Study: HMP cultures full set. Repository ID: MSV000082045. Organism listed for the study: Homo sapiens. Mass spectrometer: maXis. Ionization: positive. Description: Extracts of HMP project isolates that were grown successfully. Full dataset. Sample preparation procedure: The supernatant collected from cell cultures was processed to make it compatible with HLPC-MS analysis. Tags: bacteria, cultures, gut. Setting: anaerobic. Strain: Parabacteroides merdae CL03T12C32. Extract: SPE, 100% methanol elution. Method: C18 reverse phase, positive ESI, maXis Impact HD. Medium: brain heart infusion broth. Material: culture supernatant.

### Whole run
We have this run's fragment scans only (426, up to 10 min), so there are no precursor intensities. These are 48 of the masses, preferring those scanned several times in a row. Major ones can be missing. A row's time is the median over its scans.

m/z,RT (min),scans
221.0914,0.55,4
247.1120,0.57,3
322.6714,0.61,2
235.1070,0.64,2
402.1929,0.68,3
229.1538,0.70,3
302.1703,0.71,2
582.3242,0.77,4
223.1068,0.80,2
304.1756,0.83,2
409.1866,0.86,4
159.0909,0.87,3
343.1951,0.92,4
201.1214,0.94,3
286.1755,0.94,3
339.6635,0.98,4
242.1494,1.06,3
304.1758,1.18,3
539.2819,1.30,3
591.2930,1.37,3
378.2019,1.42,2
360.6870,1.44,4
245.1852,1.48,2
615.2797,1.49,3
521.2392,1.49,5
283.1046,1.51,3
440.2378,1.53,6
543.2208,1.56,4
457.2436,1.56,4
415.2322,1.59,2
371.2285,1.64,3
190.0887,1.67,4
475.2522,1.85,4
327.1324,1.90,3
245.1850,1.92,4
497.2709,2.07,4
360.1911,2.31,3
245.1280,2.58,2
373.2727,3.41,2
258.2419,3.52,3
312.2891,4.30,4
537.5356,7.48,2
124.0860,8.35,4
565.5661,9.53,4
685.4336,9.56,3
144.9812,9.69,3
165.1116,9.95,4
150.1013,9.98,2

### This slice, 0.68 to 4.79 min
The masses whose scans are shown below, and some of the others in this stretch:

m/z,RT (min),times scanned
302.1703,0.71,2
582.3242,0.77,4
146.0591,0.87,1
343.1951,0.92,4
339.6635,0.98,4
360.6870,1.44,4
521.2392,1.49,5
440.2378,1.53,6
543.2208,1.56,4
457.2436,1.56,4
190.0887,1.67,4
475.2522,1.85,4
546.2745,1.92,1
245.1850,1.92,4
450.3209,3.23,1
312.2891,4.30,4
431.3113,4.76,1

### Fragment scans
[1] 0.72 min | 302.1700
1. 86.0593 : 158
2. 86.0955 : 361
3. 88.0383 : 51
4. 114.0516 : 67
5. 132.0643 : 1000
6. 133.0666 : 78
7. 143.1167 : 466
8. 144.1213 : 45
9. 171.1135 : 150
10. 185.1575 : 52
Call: Likely formula C13H23N3O5 ([M+H]+, ion C13H24N3O5+). Confidence 0.95. Likely class: Carboxylic acids and derivatives.
Structure candidates for C13H23N3O5 [M+H]+, most likely first: CC(C)CC(NC(=O)CN)C(=O)N1CC(O)CC1C(=O)O 27% | CCC(C)C(NC(=O)CN)C(=O)N1CC(O)CC1C(=O)O (in silico) 6% | other 67%
Peak formulas, by exact mass: 171.1135 C8H15N2O2+ | 143.1167 C7H15N2O+ | 132.0643 C5H10NO3+ | 88.0383 C3H6NO2+ | 86.0955 C5H12N+ | 86.0593 C4H8NO+

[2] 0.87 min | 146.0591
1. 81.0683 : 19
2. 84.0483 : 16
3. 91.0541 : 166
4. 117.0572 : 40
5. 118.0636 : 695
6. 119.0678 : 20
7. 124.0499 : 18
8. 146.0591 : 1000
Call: The ion is C9H8NO+. Confidence 1.00.
Peak formulas, by exact mass: 146.0591 C9H8NO+ (precursor) | 118.0636 C8H8N+ (CO lost) | 91.0541 C7H7+ (C2HNO lost)

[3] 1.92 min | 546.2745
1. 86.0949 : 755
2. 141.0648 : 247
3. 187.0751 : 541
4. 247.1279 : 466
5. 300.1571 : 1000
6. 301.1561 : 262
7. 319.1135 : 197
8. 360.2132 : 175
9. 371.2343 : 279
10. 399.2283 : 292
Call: Likely formula C23H39N5O10 ([M+H]+, ion C23H40N5O10+). Confidence 0.93.
Peak formulas, by exact mass: 371.2343 C22H31N2O3+ | 319.1135 C12H19N2O8+ | 247.1279 C10H19N2O5+ | 187.0751 C12H11O2+ | 141.0648 C6H9N2O2+

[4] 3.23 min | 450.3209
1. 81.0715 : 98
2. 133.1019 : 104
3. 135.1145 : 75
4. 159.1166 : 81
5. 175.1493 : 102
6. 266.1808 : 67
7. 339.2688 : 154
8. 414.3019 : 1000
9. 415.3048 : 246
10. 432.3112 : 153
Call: The ion is C26H44NO5+. Confidence 1.00. Likely class: Steroids and steroid derivatives.
Peak formulas, by exact mass: 432.3112 C26H42NO4+ (H2O lost) | 414.3019 C26H40NO3+ (2 H2O lost) | 339.2688 C24H35O+ | 159.1166 C12H15+ | 133.1019 C10H13+

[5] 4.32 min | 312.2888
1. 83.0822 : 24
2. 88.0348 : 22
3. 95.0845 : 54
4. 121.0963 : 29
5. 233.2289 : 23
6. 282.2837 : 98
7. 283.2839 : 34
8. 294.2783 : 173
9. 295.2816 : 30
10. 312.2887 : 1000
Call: The ion is C19H38NO2+. Confidence 0.97.
Peak formulas, by exact mass: 312.2887 C19H38NO2+ (precursor) | 294.2783 C19H36NO+ (H2O lost) | 95.0845 C7H11+

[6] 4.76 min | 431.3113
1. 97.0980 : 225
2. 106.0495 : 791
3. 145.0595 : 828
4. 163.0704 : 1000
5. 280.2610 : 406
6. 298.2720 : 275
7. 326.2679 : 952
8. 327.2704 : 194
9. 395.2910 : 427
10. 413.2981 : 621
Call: Likely formula C22H42N2O6 ([M+H]+, ion C22H43N2O6+). Confidence 0.95. Likely class: Carboxylic acids and derivatives.
Structure candidates for C22H42N2O6 [M+H]+, most likely first: N-3-hydroxy-13-methyl-hexadecanoyl glycyl-serine, CC(C)CCCCCCCCCCCC(O)CC(=O)NCC(=O)NC(CO)C(=O)O 46% | CCCCCCCCCCCCCCC(O)CC(=O)NCC(=O)NC(CO)C(=O)O (in silico) 4% | other 50%
Peak formulas, by exact mass: 413.2981 C22H41N2O5+ (H2O lost) | 395.2910 C22H39N2O4+ (2 H2O lost) | 326.2679 C19H36NO3+ | 298.2720 C18H36NO2+ | 280.2610 C18H34NO+ | 163.0704 C5H11N2O4+ | 145.0595 C5H9N2O3+ | 106.0495 C3H8NO3+

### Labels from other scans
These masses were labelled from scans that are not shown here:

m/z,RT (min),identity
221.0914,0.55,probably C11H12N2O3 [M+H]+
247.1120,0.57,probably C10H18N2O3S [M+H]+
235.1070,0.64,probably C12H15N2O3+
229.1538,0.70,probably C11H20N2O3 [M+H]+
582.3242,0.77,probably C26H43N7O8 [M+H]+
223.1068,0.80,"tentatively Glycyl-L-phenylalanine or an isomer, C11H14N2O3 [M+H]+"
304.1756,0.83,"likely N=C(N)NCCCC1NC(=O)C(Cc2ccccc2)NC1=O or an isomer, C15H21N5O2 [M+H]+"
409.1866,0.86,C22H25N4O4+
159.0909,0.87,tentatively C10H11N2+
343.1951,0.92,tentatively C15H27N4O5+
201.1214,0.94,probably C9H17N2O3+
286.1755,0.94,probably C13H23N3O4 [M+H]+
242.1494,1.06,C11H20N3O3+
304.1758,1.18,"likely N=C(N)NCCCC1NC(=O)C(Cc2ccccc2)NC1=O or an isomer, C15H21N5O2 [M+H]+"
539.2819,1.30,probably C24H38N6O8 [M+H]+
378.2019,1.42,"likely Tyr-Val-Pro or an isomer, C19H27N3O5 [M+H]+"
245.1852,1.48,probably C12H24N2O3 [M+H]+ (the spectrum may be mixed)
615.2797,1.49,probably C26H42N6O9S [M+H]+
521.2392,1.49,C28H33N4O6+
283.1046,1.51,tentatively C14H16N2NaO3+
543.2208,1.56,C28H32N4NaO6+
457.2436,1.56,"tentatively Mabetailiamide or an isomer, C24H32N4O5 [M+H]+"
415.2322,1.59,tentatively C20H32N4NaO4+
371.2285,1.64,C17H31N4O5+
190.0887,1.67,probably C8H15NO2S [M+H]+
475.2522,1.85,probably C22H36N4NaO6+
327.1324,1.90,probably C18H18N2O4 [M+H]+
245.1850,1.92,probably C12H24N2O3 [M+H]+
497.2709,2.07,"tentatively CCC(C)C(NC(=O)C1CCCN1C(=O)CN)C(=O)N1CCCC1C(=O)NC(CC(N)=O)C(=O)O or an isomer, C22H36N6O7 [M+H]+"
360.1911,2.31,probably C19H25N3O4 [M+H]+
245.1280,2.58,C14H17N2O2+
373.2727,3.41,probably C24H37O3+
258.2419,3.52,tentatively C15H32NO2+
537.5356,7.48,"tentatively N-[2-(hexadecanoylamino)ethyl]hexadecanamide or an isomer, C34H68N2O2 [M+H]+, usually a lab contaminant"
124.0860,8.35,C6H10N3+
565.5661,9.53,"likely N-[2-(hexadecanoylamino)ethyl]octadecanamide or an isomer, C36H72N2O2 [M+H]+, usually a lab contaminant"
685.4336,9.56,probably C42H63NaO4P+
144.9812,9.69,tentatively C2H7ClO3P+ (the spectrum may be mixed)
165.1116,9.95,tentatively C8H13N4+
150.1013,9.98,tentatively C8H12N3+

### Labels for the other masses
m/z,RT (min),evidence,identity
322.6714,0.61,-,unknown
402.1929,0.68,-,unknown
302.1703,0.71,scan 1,probably C13H23N3O5 [M+H]+
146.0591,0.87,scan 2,C9H8NO+
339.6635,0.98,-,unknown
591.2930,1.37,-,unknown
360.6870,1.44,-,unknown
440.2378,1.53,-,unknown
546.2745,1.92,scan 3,probably C23H39N5O10 [M+H]+
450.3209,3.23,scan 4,C26H44NO5+
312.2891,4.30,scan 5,C19H38NO2+
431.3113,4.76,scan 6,probably C22H42N2O6 [M+H]+